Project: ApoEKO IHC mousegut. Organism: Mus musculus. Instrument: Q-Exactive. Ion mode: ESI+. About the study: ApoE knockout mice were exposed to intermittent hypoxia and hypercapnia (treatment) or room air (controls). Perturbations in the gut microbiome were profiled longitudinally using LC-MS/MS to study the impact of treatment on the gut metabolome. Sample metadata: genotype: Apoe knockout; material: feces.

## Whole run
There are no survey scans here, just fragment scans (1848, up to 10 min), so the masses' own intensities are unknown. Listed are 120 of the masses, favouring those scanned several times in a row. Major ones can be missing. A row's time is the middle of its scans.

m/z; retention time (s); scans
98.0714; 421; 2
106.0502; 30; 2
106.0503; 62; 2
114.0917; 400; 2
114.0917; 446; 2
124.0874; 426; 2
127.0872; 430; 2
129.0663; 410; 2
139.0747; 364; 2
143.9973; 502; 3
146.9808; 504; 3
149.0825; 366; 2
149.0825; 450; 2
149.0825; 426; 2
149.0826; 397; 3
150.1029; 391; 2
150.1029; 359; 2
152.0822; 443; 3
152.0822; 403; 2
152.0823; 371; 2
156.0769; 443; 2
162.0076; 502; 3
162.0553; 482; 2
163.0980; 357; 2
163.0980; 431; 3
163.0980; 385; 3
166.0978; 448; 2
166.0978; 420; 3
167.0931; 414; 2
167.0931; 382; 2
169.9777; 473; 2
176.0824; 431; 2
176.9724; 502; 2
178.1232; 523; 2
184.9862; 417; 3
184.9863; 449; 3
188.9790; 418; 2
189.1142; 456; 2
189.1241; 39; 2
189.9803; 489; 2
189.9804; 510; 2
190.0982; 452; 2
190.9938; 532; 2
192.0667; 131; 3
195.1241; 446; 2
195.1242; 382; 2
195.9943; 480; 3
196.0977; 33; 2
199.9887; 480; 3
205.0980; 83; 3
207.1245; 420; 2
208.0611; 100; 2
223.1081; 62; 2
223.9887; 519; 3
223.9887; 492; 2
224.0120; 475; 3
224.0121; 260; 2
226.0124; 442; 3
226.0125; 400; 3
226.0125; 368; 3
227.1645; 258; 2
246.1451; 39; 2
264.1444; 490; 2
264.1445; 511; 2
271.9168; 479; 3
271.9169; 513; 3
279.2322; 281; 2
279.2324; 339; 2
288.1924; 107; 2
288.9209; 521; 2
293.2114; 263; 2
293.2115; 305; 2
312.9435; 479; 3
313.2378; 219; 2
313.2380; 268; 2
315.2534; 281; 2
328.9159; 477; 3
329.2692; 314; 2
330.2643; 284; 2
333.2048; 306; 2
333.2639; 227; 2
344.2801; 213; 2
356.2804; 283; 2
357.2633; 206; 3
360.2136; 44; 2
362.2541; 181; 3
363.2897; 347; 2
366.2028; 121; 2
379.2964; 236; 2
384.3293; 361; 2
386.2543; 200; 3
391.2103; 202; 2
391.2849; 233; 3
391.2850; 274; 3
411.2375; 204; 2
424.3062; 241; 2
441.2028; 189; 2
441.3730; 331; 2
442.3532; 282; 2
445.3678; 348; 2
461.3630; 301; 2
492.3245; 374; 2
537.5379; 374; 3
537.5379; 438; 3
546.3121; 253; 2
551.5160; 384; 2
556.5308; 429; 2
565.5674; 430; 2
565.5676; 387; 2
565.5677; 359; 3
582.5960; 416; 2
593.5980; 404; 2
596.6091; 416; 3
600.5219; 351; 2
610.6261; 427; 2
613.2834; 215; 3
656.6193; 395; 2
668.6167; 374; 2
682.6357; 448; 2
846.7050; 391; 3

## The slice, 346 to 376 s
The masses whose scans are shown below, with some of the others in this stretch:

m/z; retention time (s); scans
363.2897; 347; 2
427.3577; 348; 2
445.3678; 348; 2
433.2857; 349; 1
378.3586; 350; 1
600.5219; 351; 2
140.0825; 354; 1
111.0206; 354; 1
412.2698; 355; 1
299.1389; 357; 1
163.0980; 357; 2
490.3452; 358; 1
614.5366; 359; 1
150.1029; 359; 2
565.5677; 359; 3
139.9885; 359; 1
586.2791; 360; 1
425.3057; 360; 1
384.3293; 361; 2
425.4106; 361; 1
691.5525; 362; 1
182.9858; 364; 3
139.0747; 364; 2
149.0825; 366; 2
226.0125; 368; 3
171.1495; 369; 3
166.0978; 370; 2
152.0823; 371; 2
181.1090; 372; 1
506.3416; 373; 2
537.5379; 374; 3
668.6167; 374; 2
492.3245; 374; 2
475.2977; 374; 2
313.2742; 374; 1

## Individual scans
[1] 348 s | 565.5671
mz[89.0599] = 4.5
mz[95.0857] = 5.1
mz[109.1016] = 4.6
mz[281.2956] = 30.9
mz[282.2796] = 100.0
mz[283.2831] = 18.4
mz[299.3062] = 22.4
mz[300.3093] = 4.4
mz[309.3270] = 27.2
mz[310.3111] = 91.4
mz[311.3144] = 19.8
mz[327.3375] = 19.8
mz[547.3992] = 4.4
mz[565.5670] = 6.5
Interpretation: Likely N-[2-(hexadecanoylamino)ethyl]octadecanamide, CCCCCCCCCCCCCCCCCC(=O)NCCNC(=O)CCCCCCCCCCCCCCC or a close isomer (C36H72N2O2, [M+H]+). Confidence 0.72.
Peak assignments: m/z 565.5670 C36H73N2O2+ (precursor); m/z 327.3375 C20H43N2O+; m/z 310.3111 C20H40NO+; m/z 309.3270 C20H41N2+; m/z 299.3062 C18H39N2O+; m/z 282.2796 C18H36NO+; m/z 281.2956 C18H37N2+; m/z 109.1016 C8H13+; m/z 95.0857 C7H11+

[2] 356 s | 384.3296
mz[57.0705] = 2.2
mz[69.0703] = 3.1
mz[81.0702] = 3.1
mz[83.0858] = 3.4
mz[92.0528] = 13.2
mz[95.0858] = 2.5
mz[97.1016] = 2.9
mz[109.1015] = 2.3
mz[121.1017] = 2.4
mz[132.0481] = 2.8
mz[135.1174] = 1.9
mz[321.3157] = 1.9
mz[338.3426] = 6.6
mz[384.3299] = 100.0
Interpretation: Low-mass fragments fit 135.1174 C10H15+, 121.1017 C9H13+, 109.1015 C8H13+, 97.1016 C7H13+, 95.0858 C7H11+, 83.0858 C6H11+, 81.0702 C6H9+, 69.0703 C5H9+, 57.0705 C4H9+. Candidate ion formulas, none certain: C23H46NOS+ 0.11. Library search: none.

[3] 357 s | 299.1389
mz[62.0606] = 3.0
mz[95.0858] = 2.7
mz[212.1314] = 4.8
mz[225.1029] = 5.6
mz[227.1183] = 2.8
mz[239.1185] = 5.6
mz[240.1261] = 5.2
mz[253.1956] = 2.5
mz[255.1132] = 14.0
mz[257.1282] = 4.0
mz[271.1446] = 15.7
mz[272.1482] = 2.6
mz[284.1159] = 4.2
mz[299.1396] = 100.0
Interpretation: Best ion formula, uncertain: C17H19N2O3+. Confidence 0.52.
Peak assignments: m/z 299.1396 C17H19N2O3+ (precursor); m/z 284.1159 C16H16N2O3+•; m/z 271.1446 C16H19N2O2+ (loss of CO); m/z 255.1132 C15H15N2O2+ (loss of C2H4O); m/z 240.1261 C15H16N2O+•; m/z 239.1185 C15H15N2O+ (loss of C2H4O2); m/z 227.1183 C14H15N2O+ (loss of C3H4O2); m/z 225.1029 C14H13N2O+ (loss of C3H6O2); m/z 212.1314 C14H16N2+•; m/z 95.0858 C7H11+; m/z 62.0606 C2H8NO+

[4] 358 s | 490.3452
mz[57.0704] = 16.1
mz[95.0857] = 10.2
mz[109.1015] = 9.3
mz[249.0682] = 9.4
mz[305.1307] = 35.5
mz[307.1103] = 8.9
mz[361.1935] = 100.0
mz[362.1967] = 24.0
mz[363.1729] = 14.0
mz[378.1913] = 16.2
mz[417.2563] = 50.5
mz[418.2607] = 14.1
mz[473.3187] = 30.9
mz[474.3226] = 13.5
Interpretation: Best ion formula, uncertain: C29H49NO3P+. This scan alone may not settle the call. Confidence 0.77.
Structure candidates for C29H45O3P [M+NH4]+, most likely first: bis(2,4-ditert-butylphenyl) methyl phosphite, COP(Oc1ccc(C(C)(C)C)cc1C(C)(C)C)Oc1ccc(C(C)(C)C)cc1C(C)(C)C: 29%; CC(C)(C)c1ccc(OP(C)(=O)Oc2ccc(C(C)(C)C)cc2C(C)(C)C)c(C(C)(C)C)c1: 8%; none of these: 63%
Peak assignments: m/z 473.3187 C29H46O3P+ (loss of NH3); m/z 417.2563 C25H38O3P+ (loss of C4H11N); m/z 361.1935 C21H30O3P+ (loss of C8H19N); m/z 305.1307 C17H22O3P+ (loss of C12H27N); m/z 249.0682 C13H14O3P+; m/z 109.1015 C8H13+; m/z 95.0857 C7H11+; m/z 57.0704 C4H9+

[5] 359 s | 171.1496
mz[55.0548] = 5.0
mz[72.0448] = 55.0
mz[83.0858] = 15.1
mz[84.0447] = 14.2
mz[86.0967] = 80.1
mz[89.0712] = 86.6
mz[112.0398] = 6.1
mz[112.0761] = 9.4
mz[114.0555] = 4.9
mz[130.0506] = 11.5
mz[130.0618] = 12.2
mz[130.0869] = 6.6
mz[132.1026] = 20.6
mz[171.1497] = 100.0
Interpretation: Likely formula C9H18N2O ([M+H]+, ion C9H19N2O+). Confidence 0.89.
Structure candidates for C9H18N2O [M+H]+, most likely first: 3-Cyclohexyl-1,1-dimethylurea, CN(C)C(=O)NC1CCCCC1: 45%; none of these: 55%
Peak assignments: m/z 171.1497 C9H19N2O+ (precursor); m/z 112.0761 C6H10NO+ (loss of C3H9N); m/z 89.0712 C3H9N2O+ (loss of C6H10); m/z 86.0967 C5H12N+ (loss of C4H7NO); m/z 84.0447 C4H6NO+ (loss of C5H13N); m/z 83.0858 C6H11+ (loss of C3H8N2O); m/z 72.0448 C3H6NO+ (loss of C6H13N); m/z 55.0548 C4H7+ (loss of C5H12N2O)

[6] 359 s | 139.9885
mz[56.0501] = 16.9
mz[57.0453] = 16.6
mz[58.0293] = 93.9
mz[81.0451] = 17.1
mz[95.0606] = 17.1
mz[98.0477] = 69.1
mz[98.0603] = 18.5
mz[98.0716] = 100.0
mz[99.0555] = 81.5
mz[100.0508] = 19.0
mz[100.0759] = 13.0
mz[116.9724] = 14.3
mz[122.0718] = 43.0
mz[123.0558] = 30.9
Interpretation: No confident formula. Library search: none.

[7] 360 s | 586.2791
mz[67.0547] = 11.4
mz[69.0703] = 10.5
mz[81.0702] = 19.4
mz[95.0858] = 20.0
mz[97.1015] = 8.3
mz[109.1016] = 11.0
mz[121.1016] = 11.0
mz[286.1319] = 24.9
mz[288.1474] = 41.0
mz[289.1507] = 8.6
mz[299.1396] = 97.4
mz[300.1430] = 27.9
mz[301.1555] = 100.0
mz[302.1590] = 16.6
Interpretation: Low-mass fragments fit 121.1016 C9H13+, 109.1016 C8H13+, 97.1015 C7H13+, 95.0858 C7H11+, 81.0702 C6H9+, 69.0703 C5H9+, 67.0547 C5H7+. Candidate ion formulas, none certain: C27H44N3O9S+ 0.08. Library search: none.

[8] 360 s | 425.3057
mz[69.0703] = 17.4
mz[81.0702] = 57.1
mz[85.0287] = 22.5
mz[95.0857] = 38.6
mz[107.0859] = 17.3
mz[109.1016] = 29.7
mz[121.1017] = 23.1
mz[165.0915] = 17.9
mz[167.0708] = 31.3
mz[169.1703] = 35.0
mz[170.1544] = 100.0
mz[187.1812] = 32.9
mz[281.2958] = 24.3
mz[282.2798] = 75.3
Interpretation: Ion formula C28H41O3+; adduct and structure open. This scan alone may not settle the call. Confidence 0.96.
Peak assignments: m/z 167.0708 C9H11O3+; m/z 165.0915 C10H13O2+; m/z 121.1017 C9H13+; m/z 109.1016 C8H13+; m/z 107.0859 C8H11+; m/z 95.0857 C7H11+; m/z 85.0287 C4H5O2+; m/z 81.0702 C6H9+; m/z 69.0703 C5H9+

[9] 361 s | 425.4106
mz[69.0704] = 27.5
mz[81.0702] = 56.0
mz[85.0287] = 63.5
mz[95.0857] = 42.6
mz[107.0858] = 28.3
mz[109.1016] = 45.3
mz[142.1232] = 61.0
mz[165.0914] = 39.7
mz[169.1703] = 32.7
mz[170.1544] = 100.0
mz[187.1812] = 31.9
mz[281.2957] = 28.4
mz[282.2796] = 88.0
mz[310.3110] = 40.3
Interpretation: Candidate ion formulas, none certain: C26H53N2O2+ 0.69. Top candidate: [M+H]+ of C26H52N2O2. Assuming C26H53N2O2+: assigned ions: 310.3110 C20H40NO+, 282.2796 C18H36NO+, 281.2957 C18H37N2+, 187.1812 C10H23N2O+, 170.1544 C10H20NO+, 169.1703 C10H21N2+, 165.0914 C10H13O2+, 142.1232 C8H16NO+, 109.1016 C8H13+, 107.0858 C8H11+, 95.0857 C7H11+, 85.0287 C4H5O2+, 81.0702 C6H9+, 69.0704 C5H9+. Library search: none.

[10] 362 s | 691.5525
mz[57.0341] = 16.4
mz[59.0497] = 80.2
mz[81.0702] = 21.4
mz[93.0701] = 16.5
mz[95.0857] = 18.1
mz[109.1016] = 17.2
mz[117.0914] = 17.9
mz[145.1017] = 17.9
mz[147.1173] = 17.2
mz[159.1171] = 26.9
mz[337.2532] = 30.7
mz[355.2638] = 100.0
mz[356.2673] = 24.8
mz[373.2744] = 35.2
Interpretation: Candidate ion formulas, none certain: C42H75O7+ 0.87. Top candidate: [M+H]+ of C42H74O7. Assuming C42H75O7+: peaks explained: 373.2744 C24H37O3+, 355.2638 C24H35O2+, 337.2532 C24H33O+, 159.1171 C12H15+, 147.1173 C11H15+, 145.1017 C11H13+, 117.0914 C6H13O2+, 109.1016 C8H13+, 95.0857 C7H11+, 93.0701 C7H9+, 81.0702 C6H9+, 59.0497 C3H7O+, 57.0341 C3H5O+. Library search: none.

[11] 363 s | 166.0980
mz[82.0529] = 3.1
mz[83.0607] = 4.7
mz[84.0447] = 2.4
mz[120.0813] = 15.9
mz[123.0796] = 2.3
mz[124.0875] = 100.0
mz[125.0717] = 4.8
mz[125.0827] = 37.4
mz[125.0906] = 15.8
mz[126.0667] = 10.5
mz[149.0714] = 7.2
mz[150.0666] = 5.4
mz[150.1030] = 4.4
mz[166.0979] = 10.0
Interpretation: Likely formula C8H11N3O ([M+H]+, ion C8H12N3O+). Confidence 0.87.
Structure candidates for C8H11N3O [M+H]+, most likely first: N-(2,5-dimethylpyrimidin-4-yl)acetamide, CC(=O)Nc1nc(C)ncc1C (in silico): 9%; CC(=O)Nc1cnc(C)nc1C (in silico): 4%; CC(=O)Nc1nc(C)cnc1C (in silico): 4%; none of these: 83%
Peak assignments: m/z 166.0979 C8H12N3O+ (precursor); m/z 150.0666 C7H8N3O+ (loss of CH4); m/z 149.0714 C8H9N2O+ (loss of NH3); m/z 126.0667 C5H8N3O+ (loss of C3H4); m/z 125.0717 C6H9N2O+ (loss of C2H3N); m/z 124.0875 C6H10N3+ (loss of C2H2O); m/z 83.0607 C4H7N2+ (loss of C4H5NO)

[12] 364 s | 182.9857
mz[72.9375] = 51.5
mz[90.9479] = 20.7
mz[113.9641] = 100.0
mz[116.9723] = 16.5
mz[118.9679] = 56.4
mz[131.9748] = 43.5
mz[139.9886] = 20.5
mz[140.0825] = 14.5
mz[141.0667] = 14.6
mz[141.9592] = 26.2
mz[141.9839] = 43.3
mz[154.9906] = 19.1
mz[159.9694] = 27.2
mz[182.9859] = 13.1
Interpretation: Likely inorganic or metal-containing ion. Confidence 0.80.

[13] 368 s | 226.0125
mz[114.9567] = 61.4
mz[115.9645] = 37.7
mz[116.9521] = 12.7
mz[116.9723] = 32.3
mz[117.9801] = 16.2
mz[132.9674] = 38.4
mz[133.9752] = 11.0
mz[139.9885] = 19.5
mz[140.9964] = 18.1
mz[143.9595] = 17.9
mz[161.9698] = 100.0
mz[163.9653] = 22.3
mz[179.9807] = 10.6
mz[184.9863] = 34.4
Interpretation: Likely inorganic or metal-containing ion. Confidence 0.80.

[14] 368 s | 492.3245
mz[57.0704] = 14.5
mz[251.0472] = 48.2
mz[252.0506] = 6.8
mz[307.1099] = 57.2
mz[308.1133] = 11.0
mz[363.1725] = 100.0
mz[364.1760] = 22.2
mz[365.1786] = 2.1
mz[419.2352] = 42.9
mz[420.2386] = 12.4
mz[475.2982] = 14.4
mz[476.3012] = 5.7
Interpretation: Tentatively bis(2,4-ditert-butylphenyl) hydrogen phosphate, CC(C)(C)c1ccc(OP(=O)(O)Oc2ccc(C(C)(C)C)cc2C(C)(C)C)c(C(C)(C)C)c1 (C28H43O4P, [M+NH4]+). Confidence 0.64.
Structure candidates for C28H43O4P [M+NH4]+, most likely first: bis(2,4-ditert-butylphenyl) hydrogen phosphate, CC(C)(C)c1ccc(OP(=O)(O)Oc2ccc(C(C)(C)C)cc2C(C)(C)C)c(C(C)(C)C)c1: 64%; bis(2,6-ditert-butylphenyl) hydrogen phosphate, CC(C)(C)c1cccc(C(C)(C)C)c1OP(=O)(O)Oc1c(C(C)(C)C)cccc1C(C)(C)C: 4%; bis(3,5-ditert-butylphenyl) hydrogen phosphate, CC(C)(C)c1cc(OP(=O)(O)Oc2cc(C(C)(C)C)cc(C(C)(C)C)c2)cc(C(C)(C)C)c1: 3%; none of these: 29%
Peak assignments: m/z 475.2982 C28H44O4P+ (loss of NH3); m/z 419.2352 C24H36O4P+ (loss of C4H11N); m/z 363.1725 C20H28O4P+ (loss of C8H19N); m/z 307.1099 C16H20O4P+ (loss of C12H27N); m/z 251.0472 C12H12O4P+; m/z 57.0704 C4H9+

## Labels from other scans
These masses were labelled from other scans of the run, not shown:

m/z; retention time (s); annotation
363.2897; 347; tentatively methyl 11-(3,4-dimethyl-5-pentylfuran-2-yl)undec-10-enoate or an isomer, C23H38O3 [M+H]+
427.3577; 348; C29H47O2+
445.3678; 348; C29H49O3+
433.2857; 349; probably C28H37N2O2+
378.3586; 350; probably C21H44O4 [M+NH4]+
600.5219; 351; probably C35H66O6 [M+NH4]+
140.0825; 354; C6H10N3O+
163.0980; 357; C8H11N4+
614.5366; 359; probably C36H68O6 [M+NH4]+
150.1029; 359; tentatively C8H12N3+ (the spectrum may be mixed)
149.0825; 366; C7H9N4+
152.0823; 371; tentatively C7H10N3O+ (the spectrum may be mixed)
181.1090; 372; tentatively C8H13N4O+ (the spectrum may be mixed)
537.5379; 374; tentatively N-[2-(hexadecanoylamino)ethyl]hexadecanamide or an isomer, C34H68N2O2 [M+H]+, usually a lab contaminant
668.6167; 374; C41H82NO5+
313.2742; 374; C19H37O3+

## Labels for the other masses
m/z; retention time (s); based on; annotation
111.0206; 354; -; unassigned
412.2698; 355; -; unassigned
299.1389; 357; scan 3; tentatively C17H19N2O3+
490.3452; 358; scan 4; tentatively C29H49NO3P+
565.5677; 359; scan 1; likely N-[2-(hexadecanoylamino)ethyl]octadecanamide or an isomer, C36H72N2O2 [M+H]+, usually a lab contaminant
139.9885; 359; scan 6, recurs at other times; unassigned (perhaps background, or a peak's tail)
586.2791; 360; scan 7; unassigned
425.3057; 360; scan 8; probably C28H41O3+
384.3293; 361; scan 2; unassigned
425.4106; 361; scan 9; unassigned
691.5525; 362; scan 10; unassigned
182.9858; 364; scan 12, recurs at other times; probably an inorganic or metal-containing ion (perhaps background, or a peak's tail)
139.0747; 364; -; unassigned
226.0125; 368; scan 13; probably an inorganic or metal-containing ion
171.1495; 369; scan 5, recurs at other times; probably C9H18N2O [M+H]+ (perhaps background, or a peak's tail)
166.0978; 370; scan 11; probably C8H11N3O [M+H]+
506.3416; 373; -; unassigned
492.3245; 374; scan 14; tentatively bis(2,4-ditert-butylphenyl) hydrogen phosphate, C28H43O4P [M+NH4]+, usually a lab contaminant
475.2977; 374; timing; probably [M+H]+ of the molecule that gives 492.3245 (C28H43O4P), usually a lab contaminant

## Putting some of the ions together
- At 374 s, 2 masses probably come from one molecule, tentatively bis(2,4-ditert-butylphenyl) hydrogen phosphate (C28H43O4P), usually a lab contaminant: 492.3245 [M+NH4]+ and 475.2977 [M+H]+.